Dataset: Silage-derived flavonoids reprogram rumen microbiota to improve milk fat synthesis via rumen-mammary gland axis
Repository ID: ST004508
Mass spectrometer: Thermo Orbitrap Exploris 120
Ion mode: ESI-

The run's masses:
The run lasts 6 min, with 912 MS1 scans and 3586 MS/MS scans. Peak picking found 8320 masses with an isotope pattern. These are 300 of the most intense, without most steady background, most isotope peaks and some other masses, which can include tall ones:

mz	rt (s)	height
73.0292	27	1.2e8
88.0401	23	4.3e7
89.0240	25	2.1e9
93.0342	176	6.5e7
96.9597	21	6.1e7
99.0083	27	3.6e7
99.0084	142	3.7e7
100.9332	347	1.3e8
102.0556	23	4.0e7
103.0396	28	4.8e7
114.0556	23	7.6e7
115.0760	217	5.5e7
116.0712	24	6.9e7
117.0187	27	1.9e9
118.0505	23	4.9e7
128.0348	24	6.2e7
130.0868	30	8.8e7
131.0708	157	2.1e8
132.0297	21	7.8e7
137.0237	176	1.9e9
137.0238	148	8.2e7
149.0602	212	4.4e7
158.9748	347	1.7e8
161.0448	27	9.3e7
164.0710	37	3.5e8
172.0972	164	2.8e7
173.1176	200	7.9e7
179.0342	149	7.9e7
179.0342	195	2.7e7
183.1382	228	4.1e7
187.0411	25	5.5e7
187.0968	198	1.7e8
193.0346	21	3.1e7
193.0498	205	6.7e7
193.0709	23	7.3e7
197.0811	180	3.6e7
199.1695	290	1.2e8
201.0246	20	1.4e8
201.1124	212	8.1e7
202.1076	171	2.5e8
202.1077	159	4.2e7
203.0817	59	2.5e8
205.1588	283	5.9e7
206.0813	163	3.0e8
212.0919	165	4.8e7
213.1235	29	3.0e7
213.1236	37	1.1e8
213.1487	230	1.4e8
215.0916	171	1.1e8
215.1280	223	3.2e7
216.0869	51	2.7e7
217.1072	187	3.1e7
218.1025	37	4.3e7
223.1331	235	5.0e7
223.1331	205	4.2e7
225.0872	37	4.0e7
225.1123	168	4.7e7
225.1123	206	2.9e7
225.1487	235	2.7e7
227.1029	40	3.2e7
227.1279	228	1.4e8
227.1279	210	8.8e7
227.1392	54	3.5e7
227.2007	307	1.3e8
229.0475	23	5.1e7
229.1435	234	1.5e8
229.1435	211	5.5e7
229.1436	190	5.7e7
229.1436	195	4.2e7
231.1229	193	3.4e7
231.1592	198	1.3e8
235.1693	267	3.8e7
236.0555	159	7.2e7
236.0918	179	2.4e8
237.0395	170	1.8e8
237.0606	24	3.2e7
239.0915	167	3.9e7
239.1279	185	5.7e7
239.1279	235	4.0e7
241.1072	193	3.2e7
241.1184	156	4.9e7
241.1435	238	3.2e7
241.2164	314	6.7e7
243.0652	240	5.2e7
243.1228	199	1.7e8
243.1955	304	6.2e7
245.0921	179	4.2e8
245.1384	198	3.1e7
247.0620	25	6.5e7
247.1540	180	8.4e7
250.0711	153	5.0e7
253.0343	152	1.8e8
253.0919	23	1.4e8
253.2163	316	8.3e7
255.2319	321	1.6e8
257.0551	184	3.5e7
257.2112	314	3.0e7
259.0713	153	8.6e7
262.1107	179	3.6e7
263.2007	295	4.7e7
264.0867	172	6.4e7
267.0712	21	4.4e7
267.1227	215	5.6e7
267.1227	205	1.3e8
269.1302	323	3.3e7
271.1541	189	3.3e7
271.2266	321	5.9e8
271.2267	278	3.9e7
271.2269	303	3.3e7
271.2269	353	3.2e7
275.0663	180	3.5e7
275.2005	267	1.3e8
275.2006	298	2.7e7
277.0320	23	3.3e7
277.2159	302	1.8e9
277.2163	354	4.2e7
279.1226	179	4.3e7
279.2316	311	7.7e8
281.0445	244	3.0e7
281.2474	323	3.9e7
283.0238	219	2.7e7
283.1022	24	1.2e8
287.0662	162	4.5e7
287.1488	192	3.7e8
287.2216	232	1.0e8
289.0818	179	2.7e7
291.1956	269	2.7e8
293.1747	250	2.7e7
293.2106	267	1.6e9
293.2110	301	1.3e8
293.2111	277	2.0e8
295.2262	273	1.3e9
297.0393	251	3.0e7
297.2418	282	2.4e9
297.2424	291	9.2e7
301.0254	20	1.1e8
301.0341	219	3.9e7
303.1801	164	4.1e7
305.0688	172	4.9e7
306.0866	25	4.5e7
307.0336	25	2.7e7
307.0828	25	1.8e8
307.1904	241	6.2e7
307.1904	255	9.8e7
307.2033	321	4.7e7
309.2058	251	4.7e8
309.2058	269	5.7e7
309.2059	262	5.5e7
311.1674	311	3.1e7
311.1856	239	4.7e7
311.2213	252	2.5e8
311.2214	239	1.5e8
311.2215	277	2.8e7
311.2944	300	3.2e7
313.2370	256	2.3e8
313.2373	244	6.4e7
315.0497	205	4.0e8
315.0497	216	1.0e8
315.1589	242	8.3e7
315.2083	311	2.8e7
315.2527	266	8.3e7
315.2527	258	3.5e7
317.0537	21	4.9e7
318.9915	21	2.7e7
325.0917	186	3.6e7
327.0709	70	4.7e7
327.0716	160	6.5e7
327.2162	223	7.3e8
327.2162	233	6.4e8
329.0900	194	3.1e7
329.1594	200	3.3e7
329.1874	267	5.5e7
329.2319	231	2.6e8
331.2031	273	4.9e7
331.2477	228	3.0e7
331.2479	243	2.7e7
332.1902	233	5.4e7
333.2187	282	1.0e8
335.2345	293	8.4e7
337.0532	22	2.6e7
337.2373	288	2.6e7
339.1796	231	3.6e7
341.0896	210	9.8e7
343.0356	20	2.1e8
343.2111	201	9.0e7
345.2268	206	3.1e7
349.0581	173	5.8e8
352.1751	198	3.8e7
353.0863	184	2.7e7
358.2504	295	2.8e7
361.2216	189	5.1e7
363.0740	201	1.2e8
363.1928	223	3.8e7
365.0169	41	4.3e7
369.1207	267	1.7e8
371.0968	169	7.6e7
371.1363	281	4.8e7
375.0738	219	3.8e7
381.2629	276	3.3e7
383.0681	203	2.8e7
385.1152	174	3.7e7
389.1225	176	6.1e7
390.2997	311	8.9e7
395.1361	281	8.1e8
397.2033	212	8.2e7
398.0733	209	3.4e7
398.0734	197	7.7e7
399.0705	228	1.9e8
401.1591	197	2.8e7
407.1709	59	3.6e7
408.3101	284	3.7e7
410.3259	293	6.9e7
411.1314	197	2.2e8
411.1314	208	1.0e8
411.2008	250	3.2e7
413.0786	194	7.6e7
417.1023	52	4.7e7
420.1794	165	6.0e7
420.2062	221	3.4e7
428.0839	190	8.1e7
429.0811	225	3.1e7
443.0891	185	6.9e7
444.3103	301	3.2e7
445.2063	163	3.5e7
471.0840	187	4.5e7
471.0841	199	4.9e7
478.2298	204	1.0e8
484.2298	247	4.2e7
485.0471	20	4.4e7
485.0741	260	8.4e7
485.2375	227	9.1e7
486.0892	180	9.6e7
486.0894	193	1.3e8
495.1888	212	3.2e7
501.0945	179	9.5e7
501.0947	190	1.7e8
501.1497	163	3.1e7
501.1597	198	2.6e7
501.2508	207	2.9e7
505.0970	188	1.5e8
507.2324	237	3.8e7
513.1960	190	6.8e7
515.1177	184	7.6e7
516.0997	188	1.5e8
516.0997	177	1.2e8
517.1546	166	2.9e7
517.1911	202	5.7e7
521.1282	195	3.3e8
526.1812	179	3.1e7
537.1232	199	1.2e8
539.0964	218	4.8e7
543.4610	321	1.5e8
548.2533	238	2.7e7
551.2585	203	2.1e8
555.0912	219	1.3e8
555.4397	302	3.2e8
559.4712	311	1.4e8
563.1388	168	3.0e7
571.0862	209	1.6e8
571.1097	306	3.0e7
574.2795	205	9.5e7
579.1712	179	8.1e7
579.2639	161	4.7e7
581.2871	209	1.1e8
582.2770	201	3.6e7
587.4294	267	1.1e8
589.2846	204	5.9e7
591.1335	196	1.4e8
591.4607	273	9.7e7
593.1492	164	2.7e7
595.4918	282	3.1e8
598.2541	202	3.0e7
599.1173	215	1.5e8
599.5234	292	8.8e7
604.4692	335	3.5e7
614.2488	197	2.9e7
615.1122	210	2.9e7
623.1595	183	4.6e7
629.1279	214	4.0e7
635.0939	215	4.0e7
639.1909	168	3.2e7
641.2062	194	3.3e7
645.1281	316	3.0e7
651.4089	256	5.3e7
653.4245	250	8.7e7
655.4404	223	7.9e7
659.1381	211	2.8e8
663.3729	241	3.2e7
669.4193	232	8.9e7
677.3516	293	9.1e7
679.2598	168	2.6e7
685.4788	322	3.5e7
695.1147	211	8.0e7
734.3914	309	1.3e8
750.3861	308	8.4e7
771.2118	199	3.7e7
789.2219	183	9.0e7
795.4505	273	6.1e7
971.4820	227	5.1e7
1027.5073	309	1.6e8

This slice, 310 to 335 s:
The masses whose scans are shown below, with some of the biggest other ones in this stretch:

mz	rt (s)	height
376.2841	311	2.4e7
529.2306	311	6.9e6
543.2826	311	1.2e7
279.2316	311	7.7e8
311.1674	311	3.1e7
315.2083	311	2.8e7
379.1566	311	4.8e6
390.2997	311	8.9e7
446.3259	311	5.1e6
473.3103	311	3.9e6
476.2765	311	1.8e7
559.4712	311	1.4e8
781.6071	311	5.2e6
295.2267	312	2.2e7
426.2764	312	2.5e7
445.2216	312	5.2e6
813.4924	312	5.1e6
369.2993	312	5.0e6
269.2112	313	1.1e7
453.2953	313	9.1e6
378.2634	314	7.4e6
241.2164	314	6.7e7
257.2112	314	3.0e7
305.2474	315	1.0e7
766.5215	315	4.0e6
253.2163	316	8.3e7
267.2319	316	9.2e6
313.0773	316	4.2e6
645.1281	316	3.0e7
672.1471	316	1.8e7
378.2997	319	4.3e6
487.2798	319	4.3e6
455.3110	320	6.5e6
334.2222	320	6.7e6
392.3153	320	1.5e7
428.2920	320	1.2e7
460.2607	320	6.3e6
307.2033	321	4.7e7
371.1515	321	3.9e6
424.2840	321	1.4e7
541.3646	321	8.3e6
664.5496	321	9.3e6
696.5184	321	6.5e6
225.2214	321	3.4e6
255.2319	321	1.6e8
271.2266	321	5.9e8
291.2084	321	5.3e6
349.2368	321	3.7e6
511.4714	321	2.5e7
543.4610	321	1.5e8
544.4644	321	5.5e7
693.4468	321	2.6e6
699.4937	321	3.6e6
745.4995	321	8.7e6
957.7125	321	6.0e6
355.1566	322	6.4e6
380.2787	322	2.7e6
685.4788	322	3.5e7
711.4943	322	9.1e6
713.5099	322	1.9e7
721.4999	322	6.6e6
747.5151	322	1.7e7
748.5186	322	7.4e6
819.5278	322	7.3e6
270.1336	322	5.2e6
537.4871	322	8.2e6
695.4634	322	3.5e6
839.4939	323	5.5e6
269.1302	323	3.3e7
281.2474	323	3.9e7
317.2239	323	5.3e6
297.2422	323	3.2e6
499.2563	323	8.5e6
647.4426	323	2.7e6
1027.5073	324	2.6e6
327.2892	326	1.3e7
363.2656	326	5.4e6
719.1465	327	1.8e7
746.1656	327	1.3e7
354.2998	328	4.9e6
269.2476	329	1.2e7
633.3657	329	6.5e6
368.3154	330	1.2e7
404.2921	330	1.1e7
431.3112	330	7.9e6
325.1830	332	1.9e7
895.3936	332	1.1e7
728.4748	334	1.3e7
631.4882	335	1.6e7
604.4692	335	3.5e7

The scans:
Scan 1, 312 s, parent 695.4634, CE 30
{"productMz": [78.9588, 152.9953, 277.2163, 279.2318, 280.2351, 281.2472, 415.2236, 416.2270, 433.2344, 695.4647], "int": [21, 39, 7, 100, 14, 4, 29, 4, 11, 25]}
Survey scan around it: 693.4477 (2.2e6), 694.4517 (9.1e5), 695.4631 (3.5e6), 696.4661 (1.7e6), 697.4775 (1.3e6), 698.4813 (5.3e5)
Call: PA 18:2_18:2, C39H69O8P, [M-H]-; phosphatidic acid by its class-specific fragments.
Peak assignments: 78.9588 O3P-; 152.9953 C3H6O5P-; 277.2163 C18H29O2-; 279.2318 C18H31O2-; 415.2236 C21H36O6P-; 433.2344 C21H38O7P-; 695.4647 C39H68O8P- precursor

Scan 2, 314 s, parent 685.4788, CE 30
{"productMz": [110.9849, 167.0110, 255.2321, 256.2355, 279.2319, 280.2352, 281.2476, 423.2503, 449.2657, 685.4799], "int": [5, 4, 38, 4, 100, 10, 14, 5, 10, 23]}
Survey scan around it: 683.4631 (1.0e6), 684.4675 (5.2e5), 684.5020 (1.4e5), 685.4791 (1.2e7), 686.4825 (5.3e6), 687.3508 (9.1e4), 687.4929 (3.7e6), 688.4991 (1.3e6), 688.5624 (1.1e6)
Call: Likely formula C38H71O8P ([M-H]-, ion C38H70O8P-). Likely class: Glycerophospholipids.
Peak assignments: 110.9849 CH4O4P-; 167.0110 C4H8O5P-; 255.2321 C16H31O2-; 279.2319 C18H31O2-; 281.2476 C18H33O2-; 423.2503 C20H40O7P-; 449.2657 C22H42O7P-; 685.4799 C38H70O8P- precursor
Candidates for C38H71O8P [M-H]-, with the chance of each: CCCCCC=CCC=CCCCCCCCC(=O)OCC(COP(=O)(O)OC)OC(=O)CCCCCCCCCCCCCCC (in silico), p=13%; CCCCCCC=CCCCCCCCC(=O)OCC(COP(=O)(O)OC)OC(=O)CCCCCCCC=CCCCCCCCC, p=11%; CCCCCCCC=CCCCCCCCC(=O)OCC(COP(=O)(O)OC)OC(=O)CCCCCCCC=CCCCCCCC, p=4%; other, p=72%

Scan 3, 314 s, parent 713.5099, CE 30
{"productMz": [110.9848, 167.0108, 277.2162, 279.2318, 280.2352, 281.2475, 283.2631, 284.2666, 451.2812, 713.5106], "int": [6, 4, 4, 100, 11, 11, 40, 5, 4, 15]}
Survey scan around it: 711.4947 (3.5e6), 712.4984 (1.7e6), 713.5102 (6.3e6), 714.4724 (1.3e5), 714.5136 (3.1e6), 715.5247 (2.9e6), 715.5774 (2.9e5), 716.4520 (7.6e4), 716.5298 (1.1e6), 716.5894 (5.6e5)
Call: C40H75O8P, seen as [M-H]-: *OCC(COP(=O)(O)OC)O* with * = 2 chains, 36:2 in total.
Peak assignments: 110.9848 CH4O4P-; 167.0108 C4H8O5P-; 279.2318 C18H31O2-; 281.2475 C18H33O2-; 283.2631 C18H35O2-; 713.5106 C40H74O8P- precursor

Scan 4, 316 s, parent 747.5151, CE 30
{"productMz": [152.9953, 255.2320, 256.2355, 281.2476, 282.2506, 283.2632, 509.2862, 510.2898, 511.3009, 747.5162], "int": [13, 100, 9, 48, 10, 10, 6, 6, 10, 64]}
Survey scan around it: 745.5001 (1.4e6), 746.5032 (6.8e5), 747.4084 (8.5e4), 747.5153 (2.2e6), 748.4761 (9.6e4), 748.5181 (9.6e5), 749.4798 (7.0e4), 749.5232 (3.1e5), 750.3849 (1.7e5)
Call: Level 3: PG 16:0_18:1 | C40H77O10P | [M-H]-.
Peak assignments: 152.9953 C3H6O5P-; 255.2320 C16H31O2-; 281.2476 C18H33O2-; 283.2632 C18H35O2-; 509.2862 C24H46O9P-; 511.3009 C24H48O9P-; 747.5162 C40H76O10P- precursor

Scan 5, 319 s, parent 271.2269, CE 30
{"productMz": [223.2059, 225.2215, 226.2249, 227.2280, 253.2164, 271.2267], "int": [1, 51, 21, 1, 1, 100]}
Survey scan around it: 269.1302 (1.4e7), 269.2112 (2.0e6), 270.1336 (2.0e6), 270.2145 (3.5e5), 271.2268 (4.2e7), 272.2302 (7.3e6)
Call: Composition C16H31O3-; not identified further. Likely class: Fatty Acyls.
Peak assignments: 225.2215 C15H29O- (CH2O2 lost); 271.2267 C16H31O3- precursor

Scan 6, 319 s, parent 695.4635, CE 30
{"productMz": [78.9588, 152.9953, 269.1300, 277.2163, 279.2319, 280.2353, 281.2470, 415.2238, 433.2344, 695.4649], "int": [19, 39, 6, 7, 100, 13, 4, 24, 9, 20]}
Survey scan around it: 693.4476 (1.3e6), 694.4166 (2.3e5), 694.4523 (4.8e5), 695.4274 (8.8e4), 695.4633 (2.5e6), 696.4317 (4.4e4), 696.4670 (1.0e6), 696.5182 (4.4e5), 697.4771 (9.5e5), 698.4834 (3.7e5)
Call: phosphatidic acid; PA 18:2_18:2; C39H69O8P; [M-H]-.
Peak assignments: 78.9588 O3P-; 152.9953 C3H6O5P-; 269.1300 C14H22O3P-; 277.2163 C18H29O2-; 279.2319 C18H31O2-; 415.2238 C21H36O6P-; 433.2344 C21H38O7P-; 695.4649 C39H68O8P- precursor

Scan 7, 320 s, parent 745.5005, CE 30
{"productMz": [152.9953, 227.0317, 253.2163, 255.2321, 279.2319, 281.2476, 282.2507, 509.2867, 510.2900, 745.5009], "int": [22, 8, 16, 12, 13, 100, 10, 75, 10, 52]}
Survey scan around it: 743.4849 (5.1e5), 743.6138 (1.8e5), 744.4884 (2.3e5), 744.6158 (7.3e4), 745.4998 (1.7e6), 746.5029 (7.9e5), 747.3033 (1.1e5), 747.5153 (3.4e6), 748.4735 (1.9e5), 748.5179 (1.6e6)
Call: Appears at about the same time as scan 2, and the two masses fit one molecule, C38H71O8P, as [M-H]- there and [M+CH3COO]- here. Without that clue: Level 3: PG 34:2 | C40H75O10P | [M-H]-.
Peak assignments: 152.9953 C3H6O5P-; 227.0317 C6H12O7P-; 253.2163 C16H29O2-; 255.2321 C16H31O2-; 279.2319 C18H31O2-; 281.2476 C18H33O2-; 509.2867 C24H46O9P-; 745.5009 C40H74O10P- precursor

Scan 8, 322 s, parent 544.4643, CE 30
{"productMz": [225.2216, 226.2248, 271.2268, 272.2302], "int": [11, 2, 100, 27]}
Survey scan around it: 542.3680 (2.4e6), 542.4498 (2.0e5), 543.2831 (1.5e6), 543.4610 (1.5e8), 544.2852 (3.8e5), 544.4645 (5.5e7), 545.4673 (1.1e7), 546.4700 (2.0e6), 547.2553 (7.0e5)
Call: Composition C32H63O6-; not identified further. What was isolated is the M+1 isotope of that ion.

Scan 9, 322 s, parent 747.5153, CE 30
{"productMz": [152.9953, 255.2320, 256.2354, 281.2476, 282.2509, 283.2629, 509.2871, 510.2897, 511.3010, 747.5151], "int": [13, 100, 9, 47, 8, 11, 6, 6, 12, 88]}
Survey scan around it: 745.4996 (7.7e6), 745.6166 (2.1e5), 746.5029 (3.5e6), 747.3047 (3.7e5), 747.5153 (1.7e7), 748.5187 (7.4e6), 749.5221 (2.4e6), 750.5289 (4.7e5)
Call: PG 16:0_18:1, C40H77O10P, [M-H]-; phosphatidylglycerol (or its isomer BMP) by its class-specific fragments.
Peak assignments: 152.9953 C3H6O5P-; 255.2320 C16H31O2-; 281.2476 C18H33O2-; 283.2629 C18H35O2-; 509.2871 C24H46O9P-; 511.3010 C24H48O9P-; 747.5151 C40H76O10P- precursor

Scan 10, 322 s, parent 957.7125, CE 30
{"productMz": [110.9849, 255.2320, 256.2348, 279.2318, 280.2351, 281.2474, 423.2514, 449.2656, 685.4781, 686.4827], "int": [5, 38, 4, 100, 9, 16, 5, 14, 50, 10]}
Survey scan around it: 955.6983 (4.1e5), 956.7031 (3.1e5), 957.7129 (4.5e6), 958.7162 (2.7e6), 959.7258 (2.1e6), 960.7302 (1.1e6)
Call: Ion formula probably C54H102O11P-.
Peak assignments: 110.9849 CH4O4P-; 255.2320 C16H31O2-; 279.2318 C18H31O2-; 281.2474 C18H33O2-; 449.2656 C22H42O7P-; 685.4781 C38H70O8P-

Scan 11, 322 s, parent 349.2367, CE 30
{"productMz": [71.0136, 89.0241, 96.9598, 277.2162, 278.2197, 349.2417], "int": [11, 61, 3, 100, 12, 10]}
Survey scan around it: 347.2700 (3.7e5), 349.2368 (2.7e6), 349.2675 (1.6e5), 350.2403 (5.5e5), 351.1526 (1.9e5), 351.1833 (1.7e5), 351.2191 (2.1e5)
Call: A weak lead: FA 16:3 ester of 3-hydroxypentanoic acid, C21H34O4, [M-H]-.
Peak assignments: 71.0136 C3H3O2-; 89.0241 C3H5O3-; 277.2162 C18H29O2- (C3H4O2 lost)

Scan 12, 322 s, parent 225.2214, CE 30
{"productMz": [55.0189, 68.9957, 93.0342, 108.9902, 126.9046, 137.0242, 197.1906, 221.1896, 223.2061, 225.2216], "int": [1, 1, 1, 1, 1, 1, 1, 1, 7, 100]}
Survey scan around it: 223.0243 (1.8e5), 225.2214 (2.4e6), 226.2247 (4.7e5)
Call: Comes out with scan 5, which has this ion among its fragments, so it may be a piece formed before the scan. Going by this scan only: Likely formula C15H30O ([M-H]-, ion C15H29O-).

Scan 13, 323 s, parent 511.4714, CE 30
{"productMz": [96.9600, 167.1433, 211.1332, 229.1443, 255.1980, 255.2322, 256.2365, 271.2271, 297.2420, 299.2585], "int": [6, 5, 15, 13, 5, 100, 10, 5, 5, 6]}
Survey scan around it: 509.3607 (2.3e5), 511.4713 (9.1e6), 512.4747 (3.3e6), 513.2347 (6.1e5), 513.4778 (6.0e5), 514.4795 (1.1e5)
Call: Composition C32H63O4-; not identified further.
Peak assignments: 167.1433 C11H19O-; 211.1332 C12H19O3-; 229.1443 C12H21O4-; 255.2322 C16H31O2-; 271.2271 C16H31O3-; 297.2420 C18H33O3-; 299.2585 C18H35O3-

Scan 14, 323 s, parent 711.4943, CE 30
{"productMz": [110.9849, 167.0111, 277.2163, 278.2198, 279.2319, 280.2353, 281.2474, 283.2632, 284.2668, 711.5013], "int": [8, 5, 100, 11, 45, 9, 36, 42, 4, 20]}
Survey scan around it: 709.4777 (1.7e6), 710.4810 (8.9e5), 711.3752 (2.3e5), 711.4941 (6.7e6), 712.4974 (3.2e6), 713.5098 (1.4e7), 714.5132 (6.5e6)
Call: Likely formula C40H73O8P ([M-H]-, ion C40H72O8P-). Likely class: Glycerophospholipids.
Peak assignments: 110.9849 CH4O4P-; 167.0111 C4H8O5P-; 277.2163 C18H29O2-; 279.2319 C18H31O2-; 281.2474 C18H33O2-; 283.2632 C18H35O2-; 711.5013 C40H72O8P- precursor

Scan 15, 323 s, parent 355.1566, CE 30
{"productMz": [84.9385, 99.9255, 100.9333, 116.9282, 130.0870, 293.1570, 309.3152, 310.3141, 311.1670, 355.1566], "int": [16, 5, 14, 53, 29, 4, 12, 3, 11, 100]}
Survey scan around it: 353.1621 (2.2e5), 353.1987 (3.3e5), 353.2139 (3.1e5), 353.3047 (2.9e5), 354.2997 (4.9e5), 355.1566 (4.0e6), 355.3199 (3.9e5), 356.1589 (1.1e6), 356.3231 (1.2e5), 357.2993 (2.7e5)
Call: Ion formula probably C18H27O5S-. Another ion of the same compound would help confirm this.

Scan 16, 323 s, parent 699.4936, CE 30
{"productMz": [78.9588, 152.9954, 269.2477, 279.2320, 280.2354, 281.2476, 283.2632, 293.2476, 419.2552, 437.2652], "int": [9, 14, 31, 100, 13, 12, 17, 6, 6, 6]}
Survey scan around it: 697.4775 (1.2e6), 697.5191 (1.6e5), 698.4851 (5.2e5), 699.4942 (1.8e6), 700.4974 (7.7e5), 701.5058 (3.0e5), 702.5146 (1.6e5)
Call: Lipid: PA 36:2 (C39H73O8P, [M-H]-).
Peak assignments: 78.9588 O3P-; 152.9954 C3H6O5P-; 269.2477 C17H33O2-; 279.2320 C18H31O2-; 281.2476 C18H33O2-; 283.2632 C18H35O2-; 293.2476 C19H33O2-; 419.2552 C21H40O6P-; 437.2652 C21H42O7P-

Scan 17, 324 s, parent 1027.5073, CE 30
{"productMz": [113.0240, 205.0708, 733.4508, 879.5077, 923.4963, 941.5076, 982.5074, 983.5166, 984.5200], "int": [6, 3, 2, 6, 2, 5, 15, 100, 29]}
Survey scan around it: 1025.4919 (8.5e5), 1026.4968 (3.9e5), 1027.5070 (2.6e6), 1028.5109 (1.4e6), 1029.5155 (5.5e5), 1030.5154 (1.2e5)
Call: Likely formula C51H80O21 ([M-H]-, ion C51H79O21-). Likely class: Prenol lipids.
Peak assignments: 113.0240 C5H5O3-; 879.5077 C47H75O15- (C4H4O6 lost); 941.5076 C48H77O18- (C3H2O3 lost); 983.5166 C50H79O19- (CO2 lost)
Candidates for C51H80O21 [M-H]-, with the chance of each: 3-(4'O-Malonyl)Rha(1-2)Gal(1-2)GluA-Soyasaponenol B( NMR), CC1OC(OC2C(OC3C(OC4CCC5(C)C(CCC6(C)C5CC=C5C7CC(C)(C)CC(O)C7(C)CCC56C)C4(C)CO)OC(C(=O)O)C(O)C3O)OC(CO)C(O)C2O)C(O)C(O)C1OC(=O)CC(=O)O, p=16%; CC1OC(OC2CCC3(C)C(CCC4(C)C3C=CC35OCC6(CCC(C)(C)CC63)C(O)CC45C)C2(C)CO)C(OC2OC(COC(=O)CC(=O)O)C(O)C(O)C2O)C(OC2OC(CO)C(O)C(O)C2O)C1O, p=6%; other, p=78%

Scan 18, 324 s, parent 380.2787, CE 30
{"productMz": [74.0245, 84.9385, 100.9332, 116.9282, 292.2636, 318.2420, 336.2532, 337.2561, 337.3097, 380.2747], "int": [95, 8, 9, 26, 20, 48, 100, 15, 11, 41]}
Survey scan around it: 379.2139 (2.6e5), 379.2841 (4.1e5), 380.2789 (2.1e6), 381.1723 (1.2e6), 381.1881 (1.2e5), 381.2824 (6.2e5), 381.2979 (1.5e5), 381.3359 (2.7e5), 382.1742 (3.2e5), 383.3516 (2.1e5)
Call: Likely formula C22H39NO4 ([M-H]-, ion C22H38NO4-). Likely class: Carboxylic acids and derivatives.
Peak assignments: 74.0245 C2H4NO2-; 292.2636 C19H34NO- (C3H4O3 lost); 318.2420 C20H32NO2- (C2H6O2 lost); 336.2532 C20H34NO3- (C2H4O lost)

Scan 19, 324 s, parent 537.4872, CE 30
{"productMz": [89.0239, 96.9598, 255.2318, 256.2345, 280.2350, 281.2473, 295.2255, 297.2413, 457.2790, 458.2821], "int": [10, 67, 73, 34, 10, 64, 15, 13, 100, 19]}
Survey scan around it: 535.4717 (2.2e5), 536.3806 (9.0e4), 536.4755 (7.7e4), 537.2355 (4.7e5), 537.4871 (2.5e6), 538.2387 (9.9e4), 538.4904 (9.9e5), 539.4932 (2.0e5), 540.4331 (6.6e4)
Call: Ion formula probably C34H65O4-.

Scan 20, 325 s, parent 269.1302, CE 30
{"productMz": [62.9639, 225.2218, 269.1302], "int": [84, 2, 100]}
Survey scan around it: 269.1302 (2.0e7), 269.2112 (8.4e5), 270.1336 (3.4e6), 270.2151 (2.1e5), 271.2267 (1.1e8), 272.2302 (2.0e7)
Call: Likely formula C14H23O3P ([M-H]-, ion C14H22O3P-). Likely class: Benzene and substituted derivatives.

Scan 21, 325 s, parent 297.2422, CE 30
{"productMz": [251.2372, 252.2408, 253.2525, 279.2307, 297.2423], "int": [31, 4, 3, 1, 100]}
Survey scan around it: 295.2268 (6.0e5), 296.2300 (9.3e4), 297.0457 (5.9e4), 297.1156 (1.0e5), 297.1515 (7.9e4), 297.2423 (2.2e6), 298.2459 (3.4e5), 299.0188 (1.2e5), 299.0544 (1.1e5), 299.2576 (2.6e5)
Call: Composition C18H33O3-; not identified further. Likely class: Fatty Acyls.
Peak assignments: 251.2372 C17H31O- (CH2O2 lost); 253.2525 C17H33O- (CO2 lost); 297.2423 C18H33O3- precursor

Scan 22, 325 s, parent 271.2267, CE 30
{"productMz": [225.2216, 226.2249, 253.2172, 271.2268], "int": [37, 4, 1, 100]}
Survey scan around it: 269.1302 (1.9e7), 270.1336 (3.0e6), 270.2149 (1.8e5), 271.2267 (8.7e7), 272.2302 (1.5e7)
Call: Composition C16H31O3-; not identified further. Likely class: Fatty Acyls.
Peak assignments: 225.2216 C15H29O- (CH2O2 lost); 271.2268 C16H31O3- precursor

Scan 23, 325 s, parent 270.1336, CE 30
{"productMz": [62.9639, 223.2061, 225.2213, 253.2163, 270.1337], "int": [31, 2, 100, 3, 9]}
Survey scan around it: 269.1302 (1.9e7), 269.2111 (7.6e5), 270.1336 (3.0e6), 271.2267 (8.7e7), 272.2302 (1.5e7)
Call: Composition C14H22O3P-; not identified further. What was isolated is the M+1 isotope of that ion.

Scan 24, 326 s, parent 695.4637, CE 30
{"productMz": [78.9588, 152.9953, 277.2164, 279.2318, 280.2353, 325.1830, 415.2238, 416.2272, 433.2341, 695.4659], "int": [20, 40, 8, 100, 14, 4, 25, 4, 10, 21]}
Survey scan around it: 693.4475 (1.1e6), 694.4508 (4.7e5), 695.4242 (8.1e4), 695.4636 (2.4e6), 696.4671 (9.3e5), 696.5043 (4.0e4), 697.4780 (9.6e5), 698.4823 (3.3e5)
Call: The fragments point to phosphatidic acid: PA 18:2_18:2, C39H69O8P, [M-H]-.
Peak assignments: 78.9588 O3P-; 152.9953 C3H6O5P-; 277.2164 C18H29O2-; 279.2318 C18H31O2-; 415.2238 C21H36O6P-; 433.2341 C21H38O7P-; 695.4659 C39H68O8P- precursor

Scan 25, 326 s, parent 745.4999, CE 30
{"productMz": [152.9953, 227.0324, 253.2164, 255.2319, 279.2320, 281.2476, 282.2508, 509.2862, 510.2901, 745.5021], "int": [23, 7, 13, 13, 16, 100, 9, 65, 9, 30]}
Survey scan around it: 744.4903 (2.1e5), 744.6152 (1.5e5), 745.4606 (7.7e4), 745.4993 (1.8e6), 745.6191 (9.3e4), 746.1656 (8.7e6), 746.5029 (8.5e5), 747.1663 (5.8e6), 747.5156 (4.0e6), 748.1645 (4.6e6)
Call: Elutes with scan 16, and the two masses fit one molecule, C39H73O8P, as [M-H]- there and [M+HCOO]- here. So this ion is probably C40H74O10P-.
Peak assignments: 152.9953 C3H6O5P-; 227.0324 C6H12O7P-; 253.2164 C16H29O2-; 255.2319 C16H31O2-; 279.2320 C18H31O2-; 281.2476 C18H33O2-; 509.2862 C24H46O9P-; 745.5021 C40H74O10P- precursor

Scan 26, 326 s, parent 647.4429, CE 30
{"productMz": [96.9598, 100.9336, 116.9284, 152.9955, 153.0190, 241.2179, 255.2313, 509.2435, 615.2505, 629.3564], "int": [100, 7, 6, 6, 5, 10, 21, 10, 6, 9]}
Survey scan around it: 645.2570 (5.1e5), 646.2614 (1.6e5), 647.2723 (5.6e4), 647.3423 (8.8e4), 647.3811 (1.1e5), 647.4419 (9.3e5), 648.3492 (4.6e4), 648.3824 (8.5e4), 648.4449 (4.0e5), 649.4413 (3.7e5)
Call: Ion formula probably C38H64O6P-. Another ion of the same compound would help confirm this.

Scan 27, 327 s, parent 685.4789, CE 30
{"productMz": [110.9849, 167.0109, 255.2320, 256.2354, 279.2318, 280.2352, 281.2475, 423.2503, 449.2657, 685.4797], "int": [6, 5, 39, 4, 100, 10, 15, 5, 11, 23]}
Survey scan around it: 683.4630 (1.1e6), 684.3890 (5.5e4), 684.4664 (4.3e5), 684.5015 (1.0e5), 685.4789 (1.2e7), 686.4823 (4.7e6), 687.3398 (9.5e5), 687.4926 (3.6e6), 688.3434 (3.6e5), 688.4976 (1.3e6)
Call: Likely formula C38H71O8P ([M-H]-, ion C38H70O8P-). Likely class: Glycerophospholipids.
Peak assignments: 110.9849 CH4O4P-; 167.0109 C4H8O5P-; 255.2320 C16H31O2-; 279.2318 C18H31O2-; 281.2475 C18H33O2-; 423.2503 C20H40O7P-; 449.2657 C22H42O7P-; 685.4797 C38H70O8P- precursor
Candidates for C38H71O8P [M-H]-, with the chance of each: CCCCCC=CCC=CCCCCCCCC(=O)OCC(COP(=O)(O)OC)OC(=O)CCCCCCCCCCCCCCC (in silico), p=13%; CCCCCCC=CCCCCCCCC(=O)OCC(COP(=O)(O)OC)OC(=O)CCCCCCCC=CCCCCCCCC, p=11%; CCCCCCCC=CCCCCCCCC(=O)OCC(COP(=O)(O)OC)OC(=O)CCCCCCCC=CCCCCCCC, p=4%; other, p=72%

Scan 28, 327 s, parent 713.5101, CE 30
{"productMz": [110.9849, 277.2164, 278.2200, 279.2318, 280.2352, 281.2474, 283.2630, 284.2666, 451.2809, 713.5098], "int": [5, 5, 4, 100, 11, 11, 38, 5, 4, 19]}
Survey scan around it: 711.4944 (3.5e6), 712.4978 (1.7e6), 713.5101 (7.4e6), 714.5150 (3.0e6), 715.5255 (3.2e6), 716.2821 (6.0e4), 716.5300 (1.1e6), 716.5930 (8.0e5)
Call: Lipid *OCC(COP(=O)(O)OC)O* with * = 2 chains, 36:2 in total (C40H75O8P, [M-H]-), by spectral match.
Peak assignments: 110.9849 CH4O4P-; 279.2318 C18H31O2-; 281.2474 C18H33O2-; 283.2630 C18H35O2-; 713.5098 C40H74O8P- precursor

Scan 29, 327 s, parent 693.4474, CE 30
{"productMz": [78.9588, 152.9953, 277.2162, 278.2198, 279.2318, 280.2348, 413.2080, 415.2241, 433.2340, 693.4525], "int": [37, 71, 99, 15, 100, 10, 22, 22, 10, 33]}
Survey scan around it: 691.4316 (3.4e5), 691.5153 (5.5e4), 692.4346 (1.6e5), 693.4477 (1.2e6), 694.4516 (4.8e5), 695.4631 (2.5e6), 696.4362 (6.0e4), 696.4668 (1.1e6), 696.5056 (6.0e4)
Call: Level 3: PA 18:2_18:3 | C39H67O8P | [M-H]-.
Peak assignments: 78.9588 O3P-; 152.9953 C3H6O5P-; 277.2162 C18H29O2-; 279.2318 C18H31O2-; 413.2080 C21H34O6P-; 415.2241 C21H36O6P-; 433.2340 C21H38O7P-; 693.4525 C39H66O8P- precursor

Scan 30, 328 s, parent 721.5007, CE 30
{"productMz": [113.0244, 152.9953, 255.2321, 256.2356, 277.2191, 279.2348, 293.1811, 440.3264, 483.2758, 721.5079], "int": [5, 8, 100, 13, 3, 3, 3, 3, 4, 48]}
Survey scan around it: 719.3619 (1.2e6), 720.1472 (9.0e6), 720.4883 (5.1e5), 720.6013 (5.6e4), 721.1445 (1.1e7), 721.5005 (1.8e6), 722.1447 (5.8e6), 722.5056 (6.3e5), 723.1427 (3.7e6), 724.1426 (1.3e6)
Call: PG 16:0_16:0, C38H75O10P, [M-H]- (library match). (phosphatidylglycerol (or its isomer BMP)).
Peak assignments: 152.9953 C3H6O5P-; 255.2321 C16H31O2-; 721.5079 C38H74O10P- precursor

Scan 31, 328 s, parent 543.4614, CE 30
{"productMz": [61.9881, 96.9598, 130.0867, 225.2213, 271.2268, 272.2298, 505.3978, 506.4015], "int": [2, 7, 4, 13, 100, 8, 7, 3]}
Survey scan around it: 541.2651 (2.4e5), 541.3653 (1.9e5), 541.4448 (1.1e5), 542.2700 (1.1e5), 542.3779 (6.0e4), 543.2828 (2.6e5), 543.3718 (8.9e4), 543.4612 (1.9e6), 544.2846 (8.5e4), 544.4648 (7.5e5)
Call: Elutes with scan 5, and the two masses fit one molecule, C16H32O3, as [M-H]- there and [2M-H]- here. The ion is then C32H63O6-.
Peak assignments: 225.2213 C15H29O-; 271.2268 C16H31O3-

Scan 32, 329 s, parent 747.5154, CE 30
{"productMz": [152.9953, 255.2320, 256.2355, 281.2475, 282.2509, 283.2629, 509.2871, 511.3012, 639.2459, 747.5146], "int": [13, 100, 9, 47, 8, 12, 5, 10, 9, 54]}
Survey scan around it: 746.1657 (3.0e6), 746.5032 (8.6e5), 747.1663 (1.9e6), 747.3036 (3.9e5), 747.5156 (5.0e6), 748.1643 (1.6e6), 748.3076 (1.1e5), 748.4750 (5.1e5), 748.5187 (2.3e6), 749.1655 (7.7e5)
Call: Level 3: PG 16:0_18:1 | C40H77O10P | [M-H]-.
Peak assignments: 152.9953 C3H6O5P-; 255.2320 C16H31O2-; 281.2475 C18H33O2-; 283.2629 C18H35O2-; 509.2871 C24H46O9P-; 511.3012 C24H48O9P-; 747.5146 C40H76O10P- precursor

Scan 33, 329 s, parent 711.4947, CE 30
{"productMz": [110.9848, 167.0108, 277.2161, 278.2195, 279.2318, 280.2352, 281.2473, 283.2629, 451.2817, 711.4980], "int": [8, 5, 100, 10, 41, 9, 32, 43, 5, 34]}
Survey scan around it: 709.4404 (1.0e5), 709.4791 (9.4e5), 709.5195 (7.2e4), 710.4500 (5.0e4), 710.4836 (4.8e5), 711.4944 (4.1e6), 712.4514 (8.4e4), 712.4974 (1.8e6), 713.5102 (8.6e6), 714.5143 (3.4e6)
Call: Likely formula C40H73O8P ([M-H]-, ion C40H72O8P-). Likely class: Glycerophospholipids.
Peak assignments: 110.9848 CH4O4P-; 167.0108 C4H8O5P-; 277.2161 C18H29O2-; 279.2318 C18H31O2-; 281.2473 C18H33O2-; 283.2629 C18H35O2-; 451.2817 C22H44O7P-; 711.4980 C40H72O8P- precursor

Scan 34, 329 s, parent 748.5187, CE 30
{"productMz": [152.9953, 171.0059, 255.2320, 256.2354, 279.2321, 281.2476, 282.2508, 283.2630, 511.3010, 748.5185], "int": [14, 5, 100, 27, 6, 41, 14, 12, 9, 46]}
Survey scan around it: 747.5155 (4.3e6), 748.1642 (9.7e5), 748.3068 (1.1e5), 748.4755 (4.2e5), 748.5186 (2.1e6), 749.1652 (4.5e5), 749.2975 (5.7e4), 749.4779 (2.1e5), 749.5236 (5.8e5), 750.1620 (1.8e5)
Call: Ion formula probably C40H76O10P-.

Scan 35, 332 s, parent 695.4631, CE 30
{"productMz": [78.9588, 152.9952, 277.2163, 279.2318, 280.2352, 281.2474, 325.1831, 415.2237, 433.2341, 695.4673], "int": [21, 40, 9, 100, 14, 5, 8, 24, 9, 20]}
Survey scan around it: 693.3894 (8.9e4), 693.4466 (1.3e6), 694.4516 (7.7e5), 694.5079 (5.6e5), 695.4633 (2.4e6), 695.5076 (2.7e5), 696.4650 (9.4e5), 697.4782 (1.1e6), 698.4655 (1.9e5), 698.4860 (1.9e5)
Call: [M-H]- of PA 18:2_18:2, C39H69O8P (rule-based lipid annotation).
Peak assignments: 78.9588 O3P-; 152.9952 C3H6O5P-; 277.2163 C18H29O2-; 279.2318 C18H31O2-; 281.2474 C18H33O2-; 415.2237 C21H36O6P-; 433.2341 C21H38O7P-; 695.4673 C39H68O8P- precursor

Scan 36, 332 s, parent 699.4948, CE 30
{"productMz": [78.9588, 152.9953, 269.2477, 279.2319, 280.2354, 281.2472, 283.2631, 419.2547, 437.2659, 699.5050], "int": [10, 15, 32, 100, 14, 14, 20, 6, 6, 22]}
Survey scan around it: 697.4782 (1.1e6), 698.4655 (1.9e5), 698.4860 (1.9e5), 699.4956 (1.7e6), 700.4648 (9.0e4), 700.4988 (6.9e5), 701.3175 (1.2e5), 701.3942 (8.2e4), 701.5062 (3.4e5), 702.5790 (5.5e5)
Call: [M-H]- of PA 36:2, C39H73O8P (rule-based lipid annotation).
Peak assignments: 78.9588 O3P-; 152.9953 C3H6O5P-; 269.2477 C17H33O2-; 279.2319 C18H31O2-; 281.2472 C18H33O2-; 283.2631 C18H35O2-; 419.2547 C21H40O6P-; 437.2659 C21H42O7P-

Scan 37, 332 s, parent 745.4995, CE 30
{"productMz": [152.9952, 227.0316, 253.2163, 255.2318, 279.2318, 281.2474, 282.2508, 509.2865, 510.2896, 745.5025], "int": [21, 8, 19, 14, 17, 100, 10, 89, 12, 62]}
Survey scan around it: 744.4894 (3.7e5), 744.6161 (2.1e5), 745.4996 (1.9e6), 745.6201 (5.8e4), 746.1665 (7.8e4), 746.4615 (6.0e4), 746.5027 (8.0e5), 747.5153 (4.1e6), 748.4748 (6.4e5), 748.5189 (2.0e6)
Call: Elutes with scan 16, and together they fit one molecule, C39H73O8P, as [M-H]- there and [M+HCOO]- here. From this scan alone: PG 34:2, C40H75O10P, [M-H]-; phosphatidylglycerol (or its isomer BMP) by its class-specific fragments.
Peak assignments: 152.9952 C3H6O5P-; 227.0316 C6H12O7P-; 253.2163 C16H29O2-; 255.2318 C16H31O2-; 279.2318 C18H31O2-; 281.2474 C18H33O2-; 509.2865 C24H46O9P-; 745.5025 C40H74O10P- precursor

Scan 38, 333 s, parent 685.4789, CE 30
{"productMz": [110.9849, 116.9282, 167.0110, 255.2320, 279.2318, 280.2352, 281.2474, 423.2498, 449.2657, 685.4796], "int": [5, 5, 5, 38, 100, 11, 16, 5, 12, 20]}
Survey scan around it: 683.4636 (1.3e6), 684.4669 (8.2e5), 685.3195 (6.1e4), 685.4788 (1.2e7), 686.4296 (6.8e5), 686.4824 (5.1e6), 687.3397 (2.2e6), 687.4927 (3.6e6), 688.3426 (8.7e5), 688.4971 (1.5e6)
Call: Likely formula C38H71O8P ([M-H]-, ion C38H70O8P-). Likely class: Glycerophospholipids.
Peak assignments: 110.9849 CH4O4P-; 167.0110 C4H8O5P-; 255.2320 C16H31O2-; 279.2318 C18H31O2-; 281.2474 C18H33O2-; 423.2498 C20H40O7P-; 449.2657 C22H42O7P-; 685.4796 C38H70O8P- precursor
Candidates for C38H71O8P [M-H]-, with the chance of each: CCCCCC=CCC=CCCCCCCCC(=O)OCC(COP(=O)(O)OC)OC(=O)CCCCCCCCCCCCCCC (in silico), p=13%; CCCCCCC=CCCCCCCCC(=O)OCC(COP(=O)(O)OC)OC(=O)CCCCCCCC=CCCCCCCCC, p=11%; CCCCCCCC=CCCCCCCCC(=O)OCC(COP(=O)(O)OC)OC(=O)CCCCCCCC=CCCCCCCC, p=4%; other, p=72%

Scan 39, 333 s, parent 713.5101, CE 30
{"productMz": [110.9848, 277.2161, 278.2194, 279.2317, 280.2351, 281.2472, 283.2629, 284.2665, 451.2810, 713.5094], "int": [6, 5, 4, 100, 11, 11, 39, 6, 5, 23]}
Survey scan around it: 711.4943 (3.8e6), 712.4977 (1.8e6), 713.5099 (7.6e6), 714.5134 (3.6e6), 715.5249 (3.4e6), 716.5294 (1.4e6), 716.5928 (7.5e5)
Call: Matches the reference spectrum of *OCC(COP(=O)(O)OC)O* with * = 2 chains, 36:2 in total: C40H75O8P, ion [M-H]-.
Peak assignments: 110.9848 CH4O4P-; 279.2317 C18H31O2-; 281.2472 C18H33O2-; 283.2629 C18H35O2-; 713.5094 C40H74O8P- precursor

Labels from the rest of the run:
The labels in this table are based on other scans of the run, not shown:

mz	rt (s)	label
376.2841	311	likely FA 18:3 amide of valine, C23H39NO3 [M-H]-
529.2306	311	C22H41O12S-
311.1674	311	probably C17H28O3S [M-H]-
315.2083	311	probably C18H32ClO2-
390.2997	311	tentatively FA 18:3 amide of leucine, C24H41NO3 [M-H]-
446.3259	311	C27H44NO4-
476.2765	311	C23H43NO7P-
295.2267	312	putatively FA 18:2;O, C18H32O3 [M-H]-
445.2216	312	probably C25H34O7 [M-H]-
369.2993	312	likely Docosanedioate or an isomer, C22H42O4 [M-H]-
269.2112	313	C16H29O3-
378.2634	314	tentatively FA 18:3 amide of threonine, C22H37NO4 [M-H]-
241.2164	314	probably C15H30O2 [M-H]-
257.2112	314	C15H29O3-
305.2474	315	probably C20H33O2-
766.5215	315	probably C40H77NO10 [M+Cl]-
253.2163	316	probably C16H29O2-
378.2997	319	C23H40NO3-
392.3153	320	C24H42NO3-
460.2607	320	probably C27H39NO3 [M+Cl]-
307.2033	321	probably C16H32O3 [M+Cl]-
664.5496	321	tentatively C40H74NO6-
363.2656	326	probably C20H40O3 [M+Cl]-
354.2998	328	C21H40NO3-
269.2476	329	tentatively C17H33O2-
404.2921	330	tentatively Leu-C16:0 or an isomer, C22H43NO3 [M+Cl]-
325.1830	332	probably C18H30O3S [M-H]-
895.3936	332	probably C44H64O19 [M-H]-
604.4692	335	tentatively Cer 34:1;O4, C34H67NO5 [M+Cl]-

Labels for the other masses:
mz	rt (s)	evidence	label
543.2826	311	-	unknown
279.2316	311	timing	probably [M-H]- of the molecule that gives 315.2083 (C18H32O2)
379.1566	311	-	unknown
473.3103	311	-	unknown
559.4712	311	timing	probably [2M-H]- of the molecule that gives 315.2083 (C18H32O2)
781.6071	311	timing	probably [2M-H]- of the molecule that gives 390.2997 (tentatively FA 18:3 amide of leucine)
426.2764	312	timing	probably [M+Cl]- of the molecule that gives 390.2997 (tentatively FA 18:3 amide of leucine)
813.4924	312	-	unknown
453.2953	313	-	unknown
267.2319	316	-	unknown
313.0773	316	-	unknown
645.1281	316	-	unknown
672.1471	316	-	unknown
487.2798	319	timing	probably [M+NO3]- of the molecule that gives 460.2607 (C27H39NO3)
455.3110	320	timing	probably [M+NO3]- of the molecule that gives 392.3153 (C24H43NO3)
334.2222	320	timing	probably [M+NO3]- of the molecule that gives 307.2033 (C16H32O3)
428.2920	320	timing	probably [M+Cl]- of the molecule that gives 392.3153 (C24H43NO3)
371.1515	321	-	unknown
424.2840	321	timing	probably [M-H]- of the molecule that gives 460.2607 (C27H39NO3)
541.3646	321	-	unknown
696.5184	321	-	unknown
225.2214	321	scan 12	probably C15H30O [M-H]-
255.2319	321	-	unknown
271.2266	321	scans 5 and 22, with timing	probably [M-H]- of the molecule that gives 307.2033 (C16H32O3)
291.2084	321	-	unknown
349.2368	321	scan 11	tentatively FA 16:3 ester of 3-hydroxypentanoic acid, C21H34O4 [M-H]-
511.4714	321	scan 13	C32H63O4-
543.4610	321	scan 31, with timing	probably [2M-H]- of the molecule that gives 307.2033 (C16H32O3)
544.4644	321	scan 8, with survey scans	probably an isotope peak of 543.4610
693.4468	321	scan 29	PA 18:2_18:3, C39H67O8P [M-H]-
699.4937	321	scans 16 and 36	PA 36:2, C39H73O8P [M-H]-
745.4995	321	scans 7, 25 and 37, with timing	PG 34:2 or its isomer BMP, C40H75O10P [M-H]-, though it may just be [M+HCOO]- of the molecule that gives 699.4937 (PA 36:2)
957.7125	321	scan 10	tentatively C54H102O11P-
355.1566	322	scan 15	tentatively C18H27O5S-
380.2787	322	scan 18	probably C22H39NO4 [M-H]-
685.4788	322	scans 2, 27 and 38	probably C38H71O8P [M-H]-
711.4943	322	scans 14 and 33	probably C40H73O8P [M-H]-
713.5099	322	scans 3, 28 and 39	probably C40H75O8P [M-H]-
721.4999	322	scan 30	putatively PG 16:0_16:0 or its isomer BMP, C38H75O10P [M-H]-
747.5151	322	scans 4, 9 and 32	PG 16:0_18:1 or its isomer BMP, C40H77O10P [M-H]-
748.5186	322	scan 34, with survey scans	probably an isotope peak of 747.5151
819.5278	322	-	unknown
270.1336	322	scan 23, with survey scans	probably an isotope peak of 269.1302
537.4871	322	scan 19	tentatively C34H65O4-
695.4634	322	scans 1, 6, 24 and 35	PA 18:2_18:2, C39H69O8P [M-H]-
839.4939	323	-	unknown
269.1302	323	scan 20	probably C14H23O3P [M-H]-
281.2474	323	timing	probably an in-source fragment of the molecule that gives 685.4788 (C38H71O8P)
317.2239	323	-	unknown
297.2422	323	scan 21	C18H33O3-
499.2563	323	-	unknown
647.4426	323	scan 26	tentatively C38H64O6P-
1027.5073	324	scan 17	probably C51H80O21 [M-H]-
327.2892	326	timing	probably [M-H]- of the molecule that gives 363.2656 (C20H40O3)
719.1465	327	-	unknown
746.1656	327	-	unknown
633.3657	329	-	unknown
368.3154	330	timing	probably [M-H]- of the molecule that gives 404.2921 (tentatively Leu-C16:0 or an isomer)
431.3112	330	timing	probably [M+NO3]- of the molecule that gives 404.2921 (tentatively Leu-C16:0 or an isomer)
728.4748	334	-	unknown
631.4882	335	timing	probably [M+NO3]- of the molecule that gives 604.4692 (tentatively Cer 34:1;O4)

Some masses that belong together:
- At 311 s, 3 masses probably come from one molecule, tentatively FA 18:3 amide of leucine (C24H41NO3): 390.2997 [M-H]-, 426.2764 [M+Cl]- and 781.6071 [2M-H]-.
- At 311 s, 3 masses probably come from one molecule, C18H32O2: 315.2083 [M+Cl]-, 279.2316 [M-H]- and 559.4712 [2M-H]-.
- At 320 s, 3 masses probably come from one molecule, C27H39NO3: 460.2607 [M+Cl]-, 424.2840 [M-H]- and 487.2798 [M+NO3]-.
- At 320 s, 3 masses probably come from one molecule, C24H43NO3: 392.3153 [M-H]-, 428.2920 [M+Cl]- and 455.3110 [M+NO3]-.
- At 321 s, 4 masses probably come from one molecule, C16H32O3: 307.2033 [M+Cl]-, 271.2266 [M-H]-, 334.2222 [M+NO3]- and 543.4610 [2M-H]-.
- At 322 s, 2 masses probably come from one molecule, C38H71O8P: 685.4788 [M-H]- and 281.2474 fragment.
- At 326 s, 2 masses probably come from one molecule, C20H40O3: 363.2656 [M+Cl]- and 327.2892 [M-H]-.
- At 330 s, 3 masses probably come from one molecule, tentatively Leu-C16:0 or an isomer (C22H43NO3): 404.2921 [M+Cl]-, 368.3154 [M-H]- and 431.3112 [M+NO3]-.
- At 335 s, 2 masses probably come from one molecule, tentatively Cer 34:1;O4 (C34H67NO5): 604.4692 [M+Cl]- and 631.4882 [M+NO3]-.